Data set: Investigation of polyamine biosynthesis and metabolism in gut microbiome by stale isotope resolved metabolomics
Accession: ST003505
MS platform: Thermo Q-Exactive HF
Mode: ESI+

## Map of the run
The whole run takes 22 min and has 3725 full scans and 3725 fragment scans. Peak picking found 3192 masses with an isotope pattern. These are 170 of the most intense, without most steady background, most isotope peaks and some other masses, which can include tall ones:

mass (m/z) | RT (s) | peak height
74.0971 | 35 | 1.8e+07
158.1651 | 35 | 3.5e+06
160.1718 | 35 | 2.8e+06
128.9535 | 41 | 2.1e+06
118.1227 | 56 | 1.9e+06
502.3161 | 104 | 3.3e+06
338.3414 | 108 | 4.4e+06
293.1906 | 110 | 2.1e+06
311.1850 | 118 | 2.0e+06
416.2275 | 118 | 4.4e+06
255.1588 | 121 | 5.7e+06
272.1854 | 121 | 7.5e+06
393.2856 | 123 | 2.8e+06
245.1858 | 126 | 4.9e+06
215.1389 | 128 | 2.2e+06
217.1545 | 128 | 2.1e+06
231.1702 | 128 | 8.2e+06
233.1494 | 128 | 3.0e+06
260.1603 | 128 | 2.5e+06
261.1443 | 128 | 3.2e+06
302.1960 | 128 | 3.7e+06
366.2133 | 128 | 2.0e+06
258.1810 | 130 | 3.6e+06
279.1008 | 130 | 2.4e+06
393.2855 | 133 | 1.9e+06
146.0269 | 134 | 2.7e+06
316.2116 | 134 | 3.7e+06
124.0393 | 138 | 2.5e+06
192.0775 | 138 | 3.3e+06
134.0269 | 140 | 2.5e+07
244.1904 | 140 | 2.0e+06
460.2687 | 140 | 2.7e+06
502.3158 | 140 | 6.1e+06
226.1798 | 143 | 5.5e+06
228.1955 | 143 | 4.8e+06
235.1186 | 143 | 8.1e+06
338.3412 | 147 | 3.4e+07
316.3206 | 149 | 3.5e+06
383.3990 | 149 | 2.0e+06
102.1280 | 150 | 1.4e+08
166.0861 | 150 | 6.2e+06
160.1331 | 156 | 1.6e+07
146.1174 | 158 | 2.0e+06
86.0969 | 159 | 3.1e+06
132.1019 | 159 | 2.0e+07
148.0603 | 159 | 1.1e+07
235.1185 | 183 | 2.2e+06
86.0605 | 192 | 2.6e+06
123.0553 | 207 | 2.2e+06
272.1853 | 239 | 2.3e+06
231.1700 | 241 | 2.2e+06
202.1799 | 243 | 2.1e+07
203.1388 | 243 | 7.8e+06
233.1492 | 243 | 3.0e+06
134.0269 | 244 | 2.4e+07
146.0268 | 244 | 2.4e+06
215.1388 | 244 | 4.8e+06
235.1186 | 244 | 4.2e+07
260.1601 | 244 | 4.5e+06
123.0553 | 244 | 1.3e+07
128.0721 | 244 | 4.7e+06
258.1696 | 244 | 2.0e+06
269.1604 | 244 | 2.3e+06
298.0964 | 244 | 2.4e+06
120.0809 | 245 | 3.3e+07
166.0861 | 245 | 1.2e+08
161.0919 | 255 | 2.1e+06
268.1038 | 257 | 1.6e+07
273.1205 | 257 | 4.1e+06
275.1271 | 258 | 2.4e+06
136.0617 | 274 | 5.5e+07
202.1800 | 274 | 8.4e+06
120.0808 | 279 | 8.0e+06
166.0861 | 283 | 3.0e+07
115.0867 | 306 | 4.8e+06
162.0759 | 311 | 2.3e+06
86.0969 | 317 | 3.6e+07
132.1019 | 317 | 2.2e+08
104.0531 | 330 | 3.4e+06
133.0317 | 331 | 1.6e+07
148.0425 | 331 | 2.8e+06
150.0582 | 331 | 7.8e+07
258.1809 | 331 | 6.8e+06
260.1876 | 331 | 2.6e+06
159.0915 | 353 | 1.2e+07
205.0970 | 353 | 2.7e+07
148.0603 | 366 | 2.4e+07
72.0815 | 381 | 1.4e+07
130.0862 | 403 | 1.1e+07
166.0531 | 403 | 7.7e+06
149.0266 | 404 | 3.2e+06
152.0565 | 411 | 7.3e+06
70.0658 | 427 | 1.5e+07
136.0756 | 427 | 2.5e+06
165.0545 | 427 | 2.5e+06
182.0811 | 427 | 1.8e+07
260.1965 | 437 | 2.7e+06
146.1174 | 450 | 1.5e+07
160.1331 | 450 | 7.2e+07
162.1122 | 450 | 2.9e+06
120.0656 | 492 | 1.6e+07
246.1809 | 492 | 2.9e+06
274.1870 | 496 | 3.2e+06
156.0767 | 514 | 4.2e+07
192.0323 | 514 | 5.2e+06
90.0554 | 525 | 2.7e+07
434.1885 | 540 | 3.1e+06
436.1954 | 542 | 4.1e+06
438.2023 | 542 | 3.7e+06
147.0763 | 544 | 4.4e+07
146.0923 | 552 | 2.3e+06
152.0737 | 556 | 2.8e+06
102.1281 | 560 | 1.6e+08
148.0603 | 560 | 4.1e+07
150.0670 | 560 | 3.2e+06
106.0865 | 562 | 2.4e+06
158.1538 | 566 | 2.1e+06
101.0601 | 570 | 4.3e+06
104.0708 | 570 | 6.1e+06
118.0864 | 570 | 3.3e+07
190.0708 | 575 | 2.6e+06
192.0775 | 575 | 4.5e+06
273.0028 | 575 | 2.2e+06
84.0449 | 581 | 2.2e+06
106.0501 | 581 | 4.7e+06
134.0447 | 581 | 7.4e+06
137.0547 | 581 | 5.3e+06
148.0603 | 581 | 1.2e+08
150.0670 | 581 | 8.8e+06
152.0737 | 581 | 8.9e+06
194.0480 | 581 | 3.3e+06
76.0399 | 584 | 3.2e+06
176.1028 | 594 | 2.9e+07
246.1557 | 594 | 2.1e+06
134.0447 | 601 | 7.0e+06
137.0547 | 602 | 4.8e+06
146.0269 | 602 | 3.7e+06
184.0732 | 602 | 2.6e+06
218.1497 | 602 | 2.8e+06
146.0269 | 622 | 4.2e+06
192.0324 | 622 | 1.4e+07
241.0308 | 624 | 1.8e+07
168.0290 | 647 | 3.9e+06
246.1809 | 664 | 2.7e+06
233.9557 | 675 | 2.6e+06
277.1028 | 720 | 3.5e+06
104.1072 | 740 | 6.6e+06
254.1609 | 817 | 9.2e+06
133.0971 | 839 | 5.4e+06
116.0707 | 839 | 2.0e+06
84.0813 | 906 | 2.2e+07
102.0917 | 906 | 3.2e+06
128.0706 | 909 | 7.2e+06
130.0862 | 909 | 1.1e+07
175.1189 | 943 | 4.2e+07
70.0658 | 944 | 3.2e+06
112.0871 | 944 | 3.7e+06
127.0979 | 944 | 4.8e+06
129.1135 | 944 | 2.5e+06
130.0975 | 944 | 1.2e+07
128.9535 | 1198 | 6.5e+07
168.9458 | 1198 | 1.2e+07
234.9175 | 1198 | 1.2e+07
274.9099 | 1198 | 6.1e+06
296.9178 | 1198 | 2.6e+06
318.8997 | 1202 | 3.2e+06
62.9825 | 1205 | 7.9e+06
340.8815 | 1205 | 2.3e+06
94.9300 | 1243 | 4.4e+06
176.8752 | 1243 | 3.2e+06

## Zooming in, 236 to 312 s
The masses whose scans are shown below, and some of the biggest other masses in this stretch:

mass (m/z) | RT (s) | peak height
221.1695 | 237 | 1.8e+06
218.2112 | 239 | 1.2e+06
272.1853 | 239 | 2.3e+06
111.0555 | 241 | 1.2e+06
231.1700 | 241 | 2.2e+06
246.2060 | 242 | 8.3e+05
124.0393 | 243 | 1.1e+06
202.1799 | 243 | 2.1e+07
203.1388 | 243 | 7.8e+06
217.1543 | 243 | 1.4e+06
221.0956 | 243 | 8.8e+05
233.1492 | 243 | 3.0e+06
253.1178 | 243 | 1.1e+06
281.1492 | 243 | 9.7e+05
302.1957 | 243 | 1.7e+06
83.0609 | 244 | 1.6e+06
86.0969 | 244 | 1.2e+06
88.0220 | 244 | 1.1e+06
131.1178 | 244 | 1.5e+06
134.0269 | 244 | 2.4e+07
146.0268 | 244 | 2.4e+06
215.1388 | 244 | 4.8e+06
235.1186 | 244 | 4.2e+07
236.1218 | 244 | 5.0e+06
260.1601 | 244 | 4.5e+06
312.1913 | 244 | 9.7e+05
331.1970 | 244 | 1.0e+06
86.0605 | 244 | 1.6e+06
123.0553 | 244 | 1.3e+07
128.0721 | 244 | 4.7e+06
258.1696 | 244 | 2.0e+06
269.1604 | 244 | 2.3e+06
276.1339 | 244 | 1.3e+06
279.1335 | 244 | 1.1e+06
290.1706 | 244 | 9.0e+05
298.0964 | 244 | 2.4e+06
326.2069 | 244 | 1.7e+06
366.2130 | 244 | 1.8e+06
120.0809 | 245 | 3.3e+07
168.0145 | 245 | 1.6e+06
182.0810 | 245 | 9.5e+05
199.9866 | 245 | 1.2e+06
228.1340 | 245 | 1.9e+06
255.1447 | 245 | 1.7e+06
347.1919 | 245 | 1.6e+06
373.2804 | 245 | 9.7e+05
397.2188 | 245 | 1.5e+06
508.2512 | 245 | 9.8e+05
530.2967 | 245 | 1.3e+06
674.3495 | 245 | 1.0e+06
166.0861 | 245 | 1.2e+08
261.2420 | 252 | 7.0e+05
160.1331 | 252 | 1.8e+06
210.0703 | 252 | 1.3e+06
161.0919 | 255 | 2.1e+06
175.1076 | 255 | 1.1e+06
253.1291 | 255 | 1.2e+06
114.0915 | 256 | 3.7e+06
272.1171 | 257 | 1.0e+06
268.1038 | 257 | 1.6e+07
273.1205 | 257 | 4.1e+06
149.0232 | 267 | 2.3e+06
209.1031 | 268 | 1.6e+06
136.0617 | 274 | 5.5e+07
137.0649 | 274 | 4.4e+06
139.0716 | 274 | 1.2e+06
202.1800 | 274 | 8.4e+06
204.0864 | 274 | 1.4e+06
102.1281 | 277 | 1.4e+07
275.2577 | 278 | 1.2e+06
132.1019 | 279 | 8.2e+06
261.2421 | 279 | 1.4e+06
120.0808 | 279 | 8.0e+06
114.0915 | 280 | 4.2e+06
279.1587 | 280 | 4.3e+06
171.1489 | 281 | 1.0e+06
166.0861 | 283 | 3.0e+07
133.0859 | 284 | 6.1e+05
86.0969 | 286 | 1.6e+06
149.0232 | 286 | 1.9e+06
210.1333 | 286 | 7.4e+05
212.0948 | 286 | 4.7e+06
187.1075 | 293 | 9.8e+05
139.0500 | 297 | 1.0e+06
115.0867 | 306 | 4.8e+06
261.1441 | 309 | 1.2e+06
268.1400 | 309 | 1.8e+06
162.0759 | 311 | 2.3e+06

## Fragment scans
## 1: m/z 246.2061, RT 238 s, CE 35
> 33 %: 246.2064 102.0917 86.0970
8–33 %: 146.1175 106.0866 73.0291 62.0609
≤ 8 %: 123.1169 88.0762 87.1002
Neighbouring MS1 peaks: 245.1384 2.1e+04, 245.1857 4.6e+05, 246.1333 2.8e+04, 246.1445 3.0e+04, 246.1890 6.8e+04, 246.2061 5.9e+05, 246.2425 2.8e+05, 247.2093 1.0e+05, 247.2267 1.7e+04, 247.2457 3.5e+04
Best ion formula, uncertain: C13H28NO3+.
Peaks:
  62.0609 = C2H8NO+
  73.0291 = C3H5O2+
  86.0970 = C5H12N+
  88.0762 = C4H10NO+
  102.0917 = C5H12NO+
  106.0866 = C4H12NO2+
  123.1169 = C9H15+
  146.1175 = C7H16NO2+
  246.2064 = C13H28NO3+ precursor
Structure candidates for C13H27NO3 [M+H]+, most likely first:
  CC1(C)CC(O)CC(C)(C)N1CCOCCO (in silico): 7%
  CC(C)(O)CON1C(C)(C)CC(O)CC1(C)C: 4%
  not listed: 89%

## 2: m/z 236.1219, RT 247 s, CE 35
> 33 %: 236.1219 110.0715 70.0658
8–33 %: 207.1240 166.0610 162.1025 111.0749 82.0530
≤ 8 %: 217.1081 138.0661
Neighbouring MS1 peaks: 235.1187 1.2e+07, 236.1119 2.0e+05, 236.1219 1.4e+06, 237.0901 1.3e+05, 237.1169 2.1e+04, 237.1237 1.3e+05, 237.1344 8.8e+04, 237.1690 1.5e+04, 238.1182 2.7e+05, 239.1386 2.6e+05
Likely Cyclo(his-pro), O=C1C(Cc2cnc[nH]2)N=C(O)C2CCCN12 (C11H14N4O2, [M+H]+). Likely class: Carboxylic acids and derivatives. What was isolated is the M+1 isotope of that ion.

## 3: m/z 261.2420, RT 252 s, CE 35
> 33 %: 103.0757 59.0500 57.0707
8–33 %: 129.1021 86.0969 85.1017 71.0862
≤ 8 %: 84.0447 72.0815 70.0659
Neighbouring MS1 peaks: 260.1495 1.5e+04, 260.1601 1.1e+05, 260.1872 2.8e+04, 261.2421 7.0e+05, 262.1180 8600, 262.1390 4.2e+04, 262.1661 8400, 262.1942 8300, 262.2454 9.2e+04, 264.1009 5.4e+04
By mass alone: 103.0757 C5H11O2+, 85.1017 C6H13+, 71.0862 C5H11+.

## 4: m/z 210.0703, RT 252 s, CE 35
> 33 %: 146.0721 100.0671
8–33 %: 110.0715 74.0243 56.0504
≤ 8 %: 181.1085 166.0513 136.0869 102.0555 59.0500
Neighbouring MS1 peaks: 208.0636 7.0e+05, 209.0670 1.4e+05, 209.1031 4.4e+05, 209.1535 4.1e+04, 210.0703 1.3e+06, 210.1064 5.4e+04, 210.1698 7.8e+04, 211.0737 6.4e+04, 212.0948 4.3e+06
By mass alone: 146.0721 C8H8N3+, 110.0715 C5H8N3+.

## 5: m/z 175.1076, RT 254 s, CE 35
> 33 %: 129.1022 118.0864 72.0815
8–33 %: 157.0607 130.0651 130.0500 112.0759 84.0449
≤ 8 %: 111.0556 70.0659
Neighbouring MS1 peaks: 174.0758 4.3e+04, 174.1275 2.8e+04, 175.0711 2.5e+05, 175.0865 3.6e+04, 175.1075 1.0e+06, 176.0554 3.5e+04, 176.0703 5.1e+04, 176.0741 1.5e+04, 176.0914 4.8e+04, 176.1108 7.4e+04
Likely Gly-Val, CC(C)C(NC(=O)CN)C(=O)O or a close isomer (C7H14N2O3, [M+H]+). Likely class: Carboxylic acids and derivatives.
Peaks:
  70.0659 = C4H8N+
  72.0815 = C4H10N+
  84.0449 = C4H6NO+ (C3H9NO2 lost)
  111.0556 = C5H7N2O+
  112.0759 = C6H10NO+ (CH5NO2 lost)
  118.0864 = C5H12NO2+ (C2H3NO lost)
  129.1022 = C6H13N2O+ (CH2O2 lost)
  130.0500 = C5H8NO3+ (C2H7N lost)

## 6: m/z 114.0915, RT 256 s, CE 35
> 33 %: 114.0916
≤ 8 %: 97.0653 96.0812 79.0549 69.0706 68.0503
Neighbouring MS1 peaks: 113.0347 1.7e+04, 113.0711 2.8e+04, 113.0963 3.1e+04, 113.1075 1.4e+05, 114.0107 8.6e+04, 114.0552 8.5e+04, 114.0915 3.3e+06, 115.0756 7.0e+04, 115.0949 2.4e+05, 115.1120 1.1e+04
Likely Caprolactam, OC1=NCCCCC1 (C6H11NO, [M+H]+).
Peaks:
  68.0503 = C4H6N+ (C2H6O lost)
  69.0706 = C5H9+ (CH3NO lost)
  79.0549 = C6H7+ (H2O + NH3 lost)
  96.0812 = C6H10N+ (H2O lost)
  97.0653 = C6H9O+ (NH3 lost)
  114.0916 = C6H12NO+ precursor
Structure candidates for C6H11NO [M+H]+, most likely first:
  Caprolactam, OC1=NCCCCC1: 71%
  not listed: 29%

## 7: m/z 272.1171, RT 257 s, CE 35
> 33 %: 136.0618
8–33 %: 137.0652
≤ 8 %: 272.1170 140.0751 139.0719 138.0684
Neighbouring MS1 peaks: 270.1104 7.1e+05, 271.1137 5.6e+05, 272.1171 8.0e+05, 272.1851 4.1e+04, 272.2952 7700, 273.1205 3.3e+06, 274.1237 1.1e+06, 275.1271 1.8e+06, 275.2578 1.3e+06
By mass alone: 136.0618 C5H6N5+.

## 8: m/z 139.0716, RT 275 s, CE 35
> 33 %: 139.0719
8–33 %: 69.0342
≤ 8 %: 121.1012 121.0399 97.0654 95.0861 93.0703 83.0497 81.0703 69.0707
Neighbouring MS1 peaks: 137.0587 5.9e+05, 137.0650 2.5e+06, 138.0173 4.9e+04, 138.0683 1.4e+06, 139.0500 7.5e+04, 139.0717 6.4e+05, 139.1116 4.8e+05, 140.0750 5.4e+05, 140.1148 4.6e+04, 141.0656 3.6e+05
No annotation.

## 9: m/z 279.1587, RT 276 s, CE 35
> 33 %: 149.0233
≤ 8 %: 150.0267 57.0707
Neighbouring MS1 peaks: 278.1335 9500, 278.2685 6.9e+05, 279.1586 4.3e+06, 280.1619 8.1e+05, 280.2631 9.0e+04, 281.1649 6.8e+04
[M+H]+ of C16H22O4; a weak lead is Dibutyl phthalate, CCCCOC(=O)c1ccccc1C(=O)OCCCC or something close to it. Likely class: Benzene and substituted derivatives.
Peaks:
  57.0707 = C4H9+
  149.0233 = C8H5O3+

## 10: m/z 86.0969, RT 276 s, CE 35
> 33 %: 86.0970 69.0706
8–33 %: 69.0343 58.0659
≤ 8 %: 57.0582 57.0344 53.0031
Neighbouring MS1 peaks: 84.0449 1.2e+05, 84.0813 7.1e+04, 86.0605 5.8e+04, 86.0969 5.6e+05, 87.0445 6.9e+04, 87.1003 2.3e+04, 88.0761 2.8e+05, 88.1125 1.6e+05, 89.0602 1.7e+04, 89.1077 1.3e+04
Losses from the precursor: NH3 to 69.0706, C2H4 to 58.0659.

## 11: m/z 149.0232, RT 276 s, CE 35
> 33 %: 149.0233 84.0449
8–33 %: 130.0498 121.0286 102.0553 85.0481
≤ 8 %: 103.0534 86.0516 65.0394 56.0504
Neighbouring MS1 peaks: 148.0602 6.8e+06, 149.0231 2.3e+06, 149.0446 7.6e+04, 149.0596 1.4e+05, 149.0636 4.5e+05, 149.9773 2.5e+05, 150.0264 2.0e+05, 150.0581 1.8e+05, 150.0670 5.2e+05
Best ion formula, uncertain: C8H5O3+. May be an in-source fragment. Much of the strong signal is not assigned to this ion.

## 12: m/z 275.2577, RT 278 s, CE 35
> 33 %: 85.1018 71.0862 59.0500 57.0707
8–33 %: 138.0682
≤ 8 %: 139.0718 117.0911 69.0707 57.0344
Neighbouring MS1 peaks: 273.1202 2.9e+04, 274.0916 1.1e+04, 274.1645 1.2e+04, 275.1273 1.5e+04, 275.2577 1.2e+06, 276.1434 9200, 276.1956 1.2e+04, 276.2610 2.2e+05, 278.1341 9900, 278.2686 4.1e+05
Likely formula C16H34O3 ([M+H]+, ion C16H35O3+).
Peaks:
  57.0707 = C4H9+
  59.0500 = C3H7O+
  71.0862 = C5H11+
  85.1018 = C6H13+
  117.0911 = C6H13O2+
Structure candidates for C16H34O3 [M+H]+, most likely first:
  1-(1-decoxypropan-2-yloxy)propan-2-ol, CCCCCCCCCCOCC(C)OCC(C)O: 11%
  CC(C)CCCC(C)CCOCC(C)OCC(C)O (in silico): 8%
  not listed: 81%

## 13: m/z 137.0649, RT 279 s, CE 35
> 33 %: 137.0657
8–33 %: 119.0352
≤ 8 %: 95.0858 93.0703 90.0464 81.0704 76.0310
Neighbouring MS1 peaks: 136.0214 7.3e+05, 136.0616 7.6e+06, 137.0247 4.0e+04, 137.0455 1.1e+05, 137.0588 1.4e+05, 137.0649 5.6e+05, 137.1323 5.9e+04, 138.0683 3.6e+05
Ion formula C5H6N5+; adduct and structure open. What was isolated is the M+1 isotope of that ion.

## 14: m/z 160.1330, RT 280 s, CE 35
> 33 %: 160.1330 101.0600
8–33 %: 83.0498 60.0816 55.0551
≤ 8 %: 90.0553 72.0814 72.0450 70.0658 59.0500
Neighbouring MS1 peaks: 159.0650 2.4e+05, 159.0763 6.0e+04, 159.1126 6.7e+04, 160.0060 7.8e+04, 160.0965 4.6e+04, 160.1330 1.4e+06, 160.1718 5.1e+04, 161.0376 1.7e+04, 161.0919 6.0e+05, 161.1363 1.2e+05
Ion formula C8H18NO2+; adduct and structure open.
Peaks:
  55.0551 = C4H7+
  59.0500 = C3H7O+
  60.0816 = C3H10N+
  70.0658 = C4H8N+ (C4H10O2 lost)
  72.0450 = C3H6NO+ (C5H12O lost)
  72.0814 = C4H10N+ (C4H8O2 lost)
  83.0498 = C5H7O+
  90.0553 = C3H8NO2+ (C5H10 lost)
  101.0600 = C5H9O2+ (C3H9N lost)
  160.1330 = C8H18NO2+ precursor

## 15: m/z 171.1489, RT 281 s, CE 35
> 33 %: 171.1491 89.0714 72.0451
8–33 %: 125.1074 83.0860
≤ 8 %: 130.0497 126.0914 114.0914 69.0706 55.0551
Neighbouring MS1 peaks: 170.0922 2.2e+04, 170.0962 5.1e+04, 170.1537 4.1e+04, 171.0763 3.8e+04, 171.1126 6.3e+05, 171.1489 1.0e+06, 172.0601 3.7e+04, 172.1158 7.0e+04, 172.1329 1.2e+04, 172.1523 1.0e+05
[M+H]+ of C9H18N2O; a weak lead is 3-Cyclohexyl-1,1-dimethylurea, CN(C)C(=O)NC1CCCCC1 or something close to it.
Peaks:
  55.0551 = C4H7+
  69.0706 = C5H9+
  72.0451 = C3H6NO+ (C6H13N lost)
  83.0860 = C6H11+ (C3H8N2O lost)
  89.0714 = C3H9N2O+ (C6H10 lost)
  114.0914 = C6H12NO+ (C3H7N lost)
  125.1074 = C7H13N2+ (C2H6O lost)
  126.0914 = C7H12NO+ (C2H7N lost)
  171.1491 = C9H19N2O+ precursor
Structure candidates for C9H18N2O [M+H]+, most likely first:
  3-Cyclohexyl-1,1-dimethylurea, CN(C)C(=O)NC1CCCCC1: 32%
  not listed: 68%

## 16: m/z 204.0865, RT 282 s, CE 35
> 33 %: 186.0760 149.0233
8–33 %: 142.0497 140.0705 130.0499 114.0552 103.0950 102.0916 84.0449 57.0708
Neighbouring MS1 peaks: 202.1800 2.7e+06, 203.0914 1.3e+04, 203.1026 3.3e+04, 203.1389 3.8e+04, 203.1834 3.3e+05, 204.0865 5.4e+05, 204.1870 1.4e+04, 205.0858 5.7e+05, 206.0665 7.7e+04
Likely formula C8H13NO5 ([M+H]+, ion C8H14NO5+). Likely class: Carboxylic acids and derivatives.
Peaks:
  57.0708 = C4H9+
  84.0449 = C4H6NO+
  102.0916 = C5H12NO+
  114.0552 = C5H8NO2+ (C3H6O3 lost)
  130.0499 = C5H8NO3+ (C3H6O2 lost)
  140.0705 = C7H10NO2+ (CH2O2 + H2O lost)
  142.0497 = C6H8NO3+ (C2H6O2 lost)
  186.0760 = C8H12NO4+ (H2O lost)
Structure candidates for C8H13NO5 [M+H]+, most likely first:
  CC(C(O)O)N1C(=O)CCC1C(=O)O (in silico): 8%
  1-(2,3-dihydroxypropyl)-5-oxopyrrolidine-2-carboxylic acid, O=C(O)C1CCC(=O)N1CC(O)CO: 6%
  not listed: 86%

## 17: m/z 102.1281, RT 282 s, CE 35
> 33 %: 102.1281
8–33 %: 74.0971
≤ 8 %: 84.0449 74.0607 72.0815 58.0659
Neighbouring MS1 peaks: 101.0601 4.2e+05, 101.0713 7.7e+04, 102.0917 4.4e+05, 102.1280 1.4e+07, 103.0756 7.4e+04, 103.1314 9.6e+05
Likely Triethylamine, CCN(CC)CC (C6H15N, [M+H]+). Likely class: Organonitrogen compounds.
Peaks:
  58.0659 = C3H8N+ (C3H8 lost)
  72.0815 = C4H10N+ (C2H6 lost)
  74.0971 = C4H12N+ (C2H4 lost)
  102.1281 = C6H16N+ precursor
Structure candidates for C6H15N [M+H]+, most likely first:
  Triethylamine, CCN(CC)CC: 77%
  not listed: 23%

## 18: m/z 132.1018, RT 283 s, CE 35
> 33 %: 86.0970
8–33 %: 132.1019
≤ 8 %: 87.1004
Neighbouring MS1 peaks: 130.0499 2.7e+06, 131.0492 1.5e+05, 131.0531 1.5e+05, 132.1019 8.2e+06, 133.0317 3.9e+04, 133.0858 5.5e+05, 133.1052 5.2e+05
Likely formula C6H13NO2 ([M+H]+, ion C6H14NO2+). Likely class: Carboxylic acids and derivatives.
Peaks:
  86.0970 = C5H12N+ (CH2O2 lost)
  132.1019 = C6H14NO2+ precursor
Structure candidates for C6H13NO2 [M+H]+, most likely first:
  Leucine, CC(C)CC(N)C(=O)O: 30%
  Isoleucine, CCC(C)C(N)C(=O)O: 8%
  not listed: 62%

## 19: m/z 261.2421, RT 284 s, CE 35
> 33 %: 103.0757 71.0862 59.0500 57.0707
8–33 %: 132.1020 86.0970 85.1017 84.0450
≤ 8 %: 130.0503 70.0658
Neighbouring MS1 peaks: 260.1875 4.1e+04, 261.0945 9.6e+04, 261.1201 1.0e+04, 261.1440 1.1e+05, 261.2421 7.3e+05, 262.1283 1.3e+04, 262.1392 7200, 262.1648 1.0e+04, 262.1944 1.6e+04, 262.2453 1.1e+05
By mass alone: 103.0757 C5H11O2+, 85.1017 C6H13+, 71.0862 C5H11+.

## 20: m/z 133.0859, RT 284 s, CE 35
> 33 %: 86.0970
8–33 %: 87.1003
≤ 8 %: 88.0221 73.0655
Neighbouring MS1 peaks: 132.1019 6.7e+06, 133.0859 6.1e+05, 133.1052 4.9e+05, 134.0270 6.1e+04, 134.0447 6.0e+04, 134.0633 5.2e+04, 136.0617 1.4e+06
By mass alone: 73.0655 C4H9O+.

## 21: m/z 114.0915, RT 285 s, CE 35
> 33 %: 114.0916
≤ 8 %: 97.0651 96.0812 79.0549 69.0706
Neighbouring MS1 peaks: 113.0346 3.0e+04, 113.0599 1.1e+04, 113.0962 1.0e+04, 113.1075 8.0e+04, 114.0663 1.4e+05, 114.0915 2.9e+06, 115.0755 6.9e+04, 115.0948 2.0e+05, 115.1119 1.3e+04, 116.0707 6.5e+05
Likely Caprolactam, OC1=NCCCCC1 (C6H11NO, [M+H]+).
Peaks:
  69.0706 = C5H9+ (CH3NO lost)
  79.0549 = C6H7+ (H2O + NH3 lost)
  96.0812 = C6H10N+ (H2O lost)
  97.0651 = C6H9O+ (NH3 lost)
  114.0916 = C6H12NO+ precursor
Structure candidates for C6H11NO [M+H]+, most likely first:
  Caprolactam, OC1=NCCCCC1: 72%
  not listed: 28%

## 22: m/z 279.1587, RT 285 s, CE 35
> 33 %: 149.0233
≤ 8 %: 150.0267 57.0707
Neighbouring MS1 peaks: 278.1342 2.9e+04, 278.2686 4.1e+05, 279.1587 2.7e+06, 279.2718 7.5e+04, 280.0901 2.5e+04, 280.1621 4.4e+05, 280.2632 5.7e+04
[M+H]+ of C16H22O4; a weak lead is Dibutyl phthalate, CCCCOC(=O)c1ccccc1C(=O)OCCCC or something close to it. Likely class: Benzene and substituted derivatives.
Peaks:
  57.0707 = C4H9+
  149.0233 = C8H5O3+

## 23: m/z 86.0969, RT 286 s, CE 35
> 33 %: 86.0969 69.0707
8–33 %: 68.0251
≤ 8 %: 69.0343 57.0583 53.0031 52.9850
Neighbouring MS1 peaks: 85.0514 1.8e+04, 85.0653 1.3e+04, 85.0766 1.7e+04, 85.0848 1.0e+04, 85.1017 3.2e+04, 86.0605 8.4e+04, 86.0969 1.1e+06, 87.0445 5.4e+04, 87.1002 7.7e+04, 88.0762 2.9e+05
Best ion formula, uncertain: C5H12N+.
Peaks:
  69.0707 = C5H9+ (NH3 lost)
  86.0969 = C5H12N+ precursor
Structure candidates for C5H11N [M+H]+, most likely first:
  Piperidine, C1CCNCC1: 8%
  pent-1-en-2-amine, C=C(N)CCC: 4%
  not listed: 88%

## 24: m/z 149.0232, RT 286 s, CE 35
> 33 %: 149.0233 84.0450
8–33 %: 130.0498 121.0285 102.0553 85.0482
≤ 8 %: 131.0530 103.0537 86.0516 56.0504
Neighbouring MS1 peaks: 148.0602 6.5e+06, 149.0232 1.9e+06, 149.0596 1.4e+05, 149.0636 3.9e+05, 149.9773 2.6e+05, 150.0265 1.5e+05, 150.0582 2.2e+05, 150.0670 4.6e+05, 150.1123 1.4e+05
Best ion formula, uncertain: C8H5O3+. May be an in-source fragment. Much of the strong signal is not assigned to this ion.

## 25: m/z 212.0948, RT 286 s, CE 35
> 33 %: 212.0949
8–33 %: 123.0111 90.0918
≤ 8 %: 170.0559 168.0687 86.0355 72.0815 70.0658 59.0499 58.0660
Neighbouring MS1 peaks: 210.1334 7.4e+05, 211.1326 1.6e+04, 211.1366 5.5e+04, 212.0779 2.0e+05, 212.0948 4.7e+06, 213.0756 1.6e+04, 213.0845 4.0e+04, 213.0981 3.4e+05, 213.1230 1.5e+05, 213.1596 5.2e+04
Ion formula C7H18NO4S+; adduct and structure open. Likely class: Organic sulfonic acids and derivatives.
Peaks:
  58.0660 = C3H8N+
  59.0499 = C3H7O+
  70.0658 = C4H8N+
  72.0815 = C4H10N+
  90.0918 = C4H12NO+
  123.0111 = C3H7O3S+ (C4H11NO lost)
  168.0687 = C5H14NO3S+ (C2H4O lost)
  212.0949 = C7H18NO4S+ precursor

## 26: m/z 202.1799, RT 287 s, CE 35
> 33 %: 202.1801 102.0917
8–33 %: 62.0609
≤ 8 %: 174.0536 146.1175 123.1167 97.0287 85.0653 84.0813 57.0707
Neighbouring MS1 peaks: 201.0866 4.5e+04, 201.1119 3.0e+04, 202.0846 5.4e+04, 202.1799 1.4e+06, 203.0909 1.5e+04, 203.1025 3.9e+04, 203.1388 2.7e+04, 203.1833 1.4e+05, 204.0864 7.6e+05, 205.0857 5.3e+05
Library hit: 4-Hydroxy-1-(2-hydroxyethyl)-2,2,6,6-tetramethylpiperidine; C11H23NO2; [M+H]+; C1(C)(C)CC(O)CC(C)(C)N1CCO.
Peaks:
  62.0609 = C2H8NO+
  84.0813 = C5H10N+ tetrahydropyridinium (piperidine type)
  85.0653 = C5H9O+
  102.0917 = C5H12NO+
  123.1167 = C9H15+
  146.1175 = C7H16NO2+ (C4H8 lost)
  202.1801 = C11H24NO2+ precursor

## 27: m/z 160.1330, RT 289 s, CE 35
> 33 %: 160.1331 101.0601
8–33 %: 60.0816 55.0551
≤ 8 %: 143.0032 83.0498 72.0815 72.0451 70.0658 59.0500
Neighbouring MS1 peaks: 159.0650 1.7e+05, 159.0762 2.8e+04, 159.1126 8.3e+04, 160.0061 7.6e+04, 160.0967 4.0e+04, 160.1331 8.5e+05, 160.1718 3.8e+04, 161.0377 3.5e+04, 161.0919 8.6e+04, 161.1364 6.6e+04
Ion formula C8H18NO2+; adduct and structure open.
Peaks:
  55.0551 = C4H7+
  59.0500 = C3H7O+
  60.0816 = C3H10N+
  70.0658 = C4H8N+ (C4H10O2 lost)
  72.0451 = C3H6NO+ (C5H12O lost)
  72.0815 = C4H10N+ (C4H8O2 lost)
  83.0498 = C5H7O+
  101.0601 = C5H9O2+ (C3H9N lost)
  160.1331 = C8H18NO2+ precursor

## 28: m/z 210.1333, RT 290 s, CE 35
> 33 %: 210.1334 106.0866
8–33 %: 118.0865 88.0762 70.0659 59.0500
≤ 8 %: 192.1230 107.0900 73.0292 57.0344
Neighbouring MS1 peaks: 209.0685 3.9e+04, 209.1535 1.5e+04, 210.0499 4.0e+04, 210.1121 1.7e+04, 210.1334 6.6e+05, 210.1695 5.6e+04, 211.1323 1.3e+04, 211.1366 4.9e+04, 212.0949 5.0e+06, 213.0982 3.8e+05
Likely bis-tris, OCCN(CCO)C(CO)(CO)CO (C8H19NO5, [M+H]+). Likely class: Organonitrogen compounds.
Peaks:
  57.0344 = C3H5O+
  59.0500 = C3H7O+
  70.0659 = C4H8N+
  88.0762 = C4H10NO+
  106.0866 = C4H12NO2+ (*N(CCO)CCO)
  118.0865 = C5H12NO2+ (C3H8O3 lost)
  192.1230 = C8H18NO4+ (H2O lost)
  210.1334 = C8H20NO5+ precursor
Structure candidates for C8H19NO5 [M+H]+, most likely first:
  bis-tris, OCCN(CCO)C(CO)(CO)CO: 87%
  not listed: 13%

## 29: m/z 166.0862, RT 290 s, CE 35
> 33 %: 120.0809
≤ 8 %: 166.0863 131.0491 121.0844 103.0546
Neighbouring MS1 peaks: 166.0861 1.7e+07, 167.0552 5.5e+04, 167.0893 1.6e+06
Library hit: Phenylalanine; C9H11NO2; [M+H]+; NC(Cc1ccccc1)C(=O)O. Class: Organic acids and derivatives / Carboxylic acids and derivatives.
Peaks:
  103.0546 = C8H7+ (CH5NO2 lost)
  120.0809 = C8H10N+ (CH2O2 lost)
  131.0491 = C9H7O+ (H2O + NH3 lost)
  166.0863 = C9H12NO2+ precursor

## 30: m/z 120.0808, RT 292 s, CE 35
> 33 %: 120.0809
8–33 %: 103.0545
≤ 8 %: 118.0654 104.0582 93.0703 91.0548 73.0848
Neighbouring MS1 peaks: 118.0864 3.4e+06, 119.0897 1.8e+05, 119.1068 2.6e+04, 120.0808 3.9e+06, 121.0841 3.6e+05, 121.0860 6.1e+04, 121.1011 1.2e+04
Appears at about the same time as scan 29, which has this ion among its fragments, so it may be a piece formed before the scan. Going by this scan only: Ion formula C8H10N+; adduct and structure open. May be an in-source fragment.
Peaks:
  91.0548 = C7H7+ (CH3N lost)
  93.0703 = C7H9+ (HCN lost)
  103.0545 = C8H7+ (NH3 lost)
  120.0809 = C8H10N+ precursor

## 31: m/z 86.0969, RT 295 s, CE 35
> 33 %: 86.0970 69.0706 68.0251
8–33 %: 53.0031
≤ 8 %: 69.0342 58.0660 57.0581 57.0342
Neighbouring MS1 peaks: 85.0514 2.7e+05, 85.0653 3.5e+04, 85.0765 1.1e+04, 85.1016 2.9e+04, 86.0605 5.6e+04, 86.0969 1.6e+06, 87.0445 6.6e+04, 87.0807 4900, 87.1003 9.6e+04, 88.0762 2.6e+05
Best ion formula, uncertain: C5H12N+.

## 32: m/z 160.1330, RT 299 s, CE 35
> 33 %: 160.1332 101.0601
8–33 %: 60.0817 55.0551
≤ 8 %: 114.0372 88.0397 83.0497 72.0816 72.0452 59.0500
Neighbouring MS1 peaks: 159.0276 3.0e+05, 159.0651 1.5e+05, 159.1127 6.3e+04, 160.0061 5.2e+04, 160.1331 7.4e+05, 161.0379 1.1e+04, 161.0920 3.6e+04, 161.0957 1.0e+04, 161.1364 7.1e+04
Ion formula C8H18NO2+; adduct and structure open.
Peaks:
  55.0551 = C4H7+
  59.0500 = C3H7O+
  60.0817 = C3H10N+
  72.0452 = C3H6NO+ (C5H12O lost)
  72.0816 = C4H10N+ (C4H8O2 lost)
  83.0497 = C5H7O+
  88.0397 = C3H6NO2+ (C5H12 lost)
  101.0601 = C5H9O2+ (C3H9N lost)
  160.1332 = C8H18NO2+ precursor

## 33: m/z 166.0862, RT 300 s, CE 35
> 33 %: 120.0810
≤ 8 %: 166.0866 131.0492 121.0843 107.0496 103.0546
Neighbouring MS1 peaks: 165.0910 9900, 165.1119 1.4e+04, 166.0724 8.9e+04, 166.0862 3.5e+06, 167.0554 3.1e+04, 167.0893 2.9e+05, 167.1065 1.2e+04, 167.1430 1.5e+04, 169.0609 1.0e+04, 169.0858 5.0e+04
[M+H]+ of C9H11NO2: Phenylalanine, NC(Cc1ccccc1)C(=O)O. Likely class: Carboxylic acids and derivatives.
Peaks:
  120.0810 = C8H10N+ phenylalanine immonium
  166.0866 = C9H12NO2+ precursor
Structure candidates for C9H11NO2 [M+H]+, most likely first:
  Phenylalanine, NC(Cc1ccccc1)C(=O)O: 94%
  not listed: 6%

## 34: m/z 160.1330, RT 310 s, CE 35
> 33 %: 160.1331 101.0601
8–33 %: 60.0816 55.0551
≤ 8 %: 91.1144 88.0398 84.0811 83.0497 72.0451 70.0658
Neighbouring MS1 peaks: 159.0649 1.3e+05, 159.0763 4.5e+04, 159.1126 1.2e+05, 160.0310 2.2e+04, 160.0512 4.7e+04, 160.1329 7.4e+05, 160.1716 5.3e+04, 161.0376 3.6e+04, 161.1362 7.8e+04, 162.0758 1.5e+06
Ion formula C8H18NO2+; adduct and structure open.
Peaks:
  55.0551 = C4H7+
  60.0816 = C3H10N+
  70.0658 = C4H8N+ (C4H10O2 lost)
  72.0451 = C3H6NO+ (C5H12O lost)
  83.0497 = C5H7O+
  84.0811 = C5H10N+ (C3H8O2 lost)
  88.0398 = C3H6NO2+ (C5H12 lost)
  101.0601 = C5H9O2+ (C3H9N lost)
  160.1331 = C8H18NO2+ precursor

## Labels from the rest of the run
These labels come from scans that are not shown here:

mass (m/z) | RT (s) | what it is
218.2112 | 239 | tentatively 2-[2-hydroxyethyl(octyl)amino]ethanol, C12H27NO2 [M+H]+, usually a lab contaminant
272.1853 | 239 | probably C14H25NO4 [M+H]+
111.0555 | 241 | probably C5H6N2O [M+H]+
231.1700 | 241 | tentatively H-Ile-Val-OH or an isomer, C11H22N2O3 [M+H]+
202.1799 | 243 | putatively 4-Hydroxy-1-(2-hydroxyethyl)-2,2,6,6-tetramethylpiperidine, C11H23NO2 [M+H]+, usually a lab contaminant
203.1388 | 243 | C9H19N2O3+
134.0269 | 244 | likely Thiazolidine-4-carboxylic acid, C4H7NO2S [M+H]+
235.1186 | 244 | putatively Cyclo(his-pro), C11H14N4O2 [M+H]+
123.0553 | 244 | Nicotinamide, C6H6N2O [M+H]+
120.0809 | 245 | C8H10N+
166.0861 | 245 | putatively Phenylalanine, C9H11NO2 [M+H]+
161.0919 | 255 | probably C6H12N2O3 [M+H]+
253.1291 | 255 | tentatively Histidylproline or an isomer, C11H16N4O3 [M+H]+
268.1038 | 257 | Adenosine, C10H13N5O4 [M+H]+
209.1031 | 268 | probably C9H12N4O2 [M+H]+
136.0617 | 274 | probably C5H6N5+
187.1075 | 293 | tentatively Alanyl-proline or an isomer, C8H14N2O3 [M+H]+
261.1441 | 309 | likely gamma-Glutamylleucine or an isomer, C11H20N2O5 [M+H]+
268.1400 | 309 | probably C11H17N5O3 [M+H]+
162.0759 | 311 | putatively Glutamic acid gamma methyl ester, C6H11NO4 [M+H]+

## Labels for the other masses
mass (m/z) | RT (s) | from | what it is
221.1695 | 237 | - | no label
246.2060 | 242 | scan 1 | tentatively C13H28NO3+
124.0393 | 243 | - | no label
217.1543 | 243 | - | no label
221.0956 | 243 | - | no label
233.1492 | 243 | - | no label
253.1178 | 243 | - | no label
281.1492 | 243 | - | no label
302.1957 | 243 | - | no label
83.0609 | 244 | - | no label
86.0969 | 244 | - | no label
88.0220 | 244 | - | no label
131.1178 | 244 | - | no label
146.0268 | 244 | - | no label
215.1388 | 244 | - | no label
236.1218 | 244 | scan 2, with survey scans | probably an isotope peak of 235.1186
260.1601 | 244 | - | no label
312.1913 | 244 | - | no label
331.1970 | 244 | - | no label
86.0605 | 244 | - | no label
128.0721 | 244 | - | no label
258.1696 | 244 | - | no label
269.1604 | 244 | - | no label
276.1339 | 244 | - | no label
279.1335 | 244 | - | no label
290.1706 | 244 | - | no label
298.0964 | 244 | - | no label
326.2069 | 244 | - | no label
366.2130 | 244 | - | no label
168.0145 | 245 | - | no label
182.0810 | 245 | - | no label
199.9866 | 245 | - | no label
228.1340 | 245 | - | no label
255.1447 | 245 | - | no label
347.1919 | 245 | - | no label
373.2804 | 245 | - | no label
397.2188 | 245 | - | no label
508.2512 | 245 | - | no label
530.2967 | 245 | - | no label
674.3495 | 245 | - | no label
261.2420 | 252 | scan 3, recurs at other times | no label (perhaps background, or a peak's tail)
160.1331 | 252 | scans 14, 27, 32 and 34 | C8H18NO2+
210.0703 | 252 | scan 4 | no label
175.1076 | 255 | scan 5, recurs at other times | likely Gly-Val or an isomer, C7H14N2O3 [M+H]+ (perhaps background, or a peak's tail)
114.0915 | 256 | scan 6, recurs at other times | likely Caprolactam, C6H11NO [M+H]+, usually a lab contaminant (perhaps background, or a peak's tail)
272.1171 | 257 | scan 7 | no label
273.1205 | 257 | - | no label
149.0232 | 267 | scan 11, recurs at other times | tentatively C8H5O3+ (the spectrum may be mixed) (perhaps background, or a peak's tail)
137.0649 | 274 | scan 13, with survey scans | probably an isotope peak of 136.0617
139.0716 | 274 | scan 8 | no label
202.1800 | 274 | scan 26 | putatively 4-Hydroxy-1-(2-hydroxyethyl)-2,2,6,6-tetramethylpiperidine, C11H23NO2 [M+H]+, usually a lab contaminant
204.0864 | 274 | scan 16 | probably C8H13NO5 [M+H]+
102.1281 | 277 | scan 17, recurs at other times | likely Triethylamine, C6H15N [M+H]+, usually a lab contaminant (perhaps background, or a peak's tail)
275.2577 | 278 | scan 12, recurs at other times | probably C16H34O3 [M+H]+ (perhaps background, or a peak's tail)
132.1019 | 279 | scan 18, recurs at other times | probably C6H13NO2 [M+H]+ (perhaps background, or a peak's tail)
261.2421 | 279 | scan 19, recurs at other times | no label (perhaps background, or a peak's tail)
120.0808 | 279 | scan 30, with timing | C8H10N+, probably an in-source fragment of the molecule that gives 166.0861 (putatively Phenylalanine)
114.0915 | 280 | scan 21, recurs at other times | likely Caprolactam, C6H11NO [M+H]+, usually a lab contaminant (perhaps background, or a peak's tail)
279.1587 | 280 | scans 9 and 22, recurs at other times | tentatively Dibutyl phthalate or an isomer, C16H22O4 [M+H]+, usually a lab contaminant (perhaps background, or a peak's tail)
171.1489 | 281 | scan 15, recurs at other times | tentatively 3-Cyclohexyl-1,1-dimethylurea or an isomer, C9H18N2O [M+H]+ (perhaps background, or a peak's tail)
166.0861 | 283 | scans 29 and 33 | putatively Phenylalanine, C9H11NO2 [M+H]+
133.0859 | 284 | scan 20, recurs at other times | no label (perhaps background, or a peak's tail)
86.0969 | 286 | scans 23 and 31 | tentatively C5H12N+
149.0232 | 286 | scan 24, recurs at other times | tentatively C8H5O3+ (the spectrum may be mixed) (perhaps background, or a peak's tail)
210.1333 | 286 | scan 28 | likely bis-tris, C8H19NO5 [M+H]+, usually a lab contaminant
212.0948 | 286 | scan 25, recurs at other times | C7H18NO4S+ (perhaps background, or a peak's tail)
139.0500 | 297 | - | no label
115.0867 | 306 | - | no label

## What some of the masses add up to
- At 283 s, 2 masses probably come from one molecule, putatively Phenylalanine (C9H11NO2): 166.0861 [M+H]+ and 120.0808 fragment.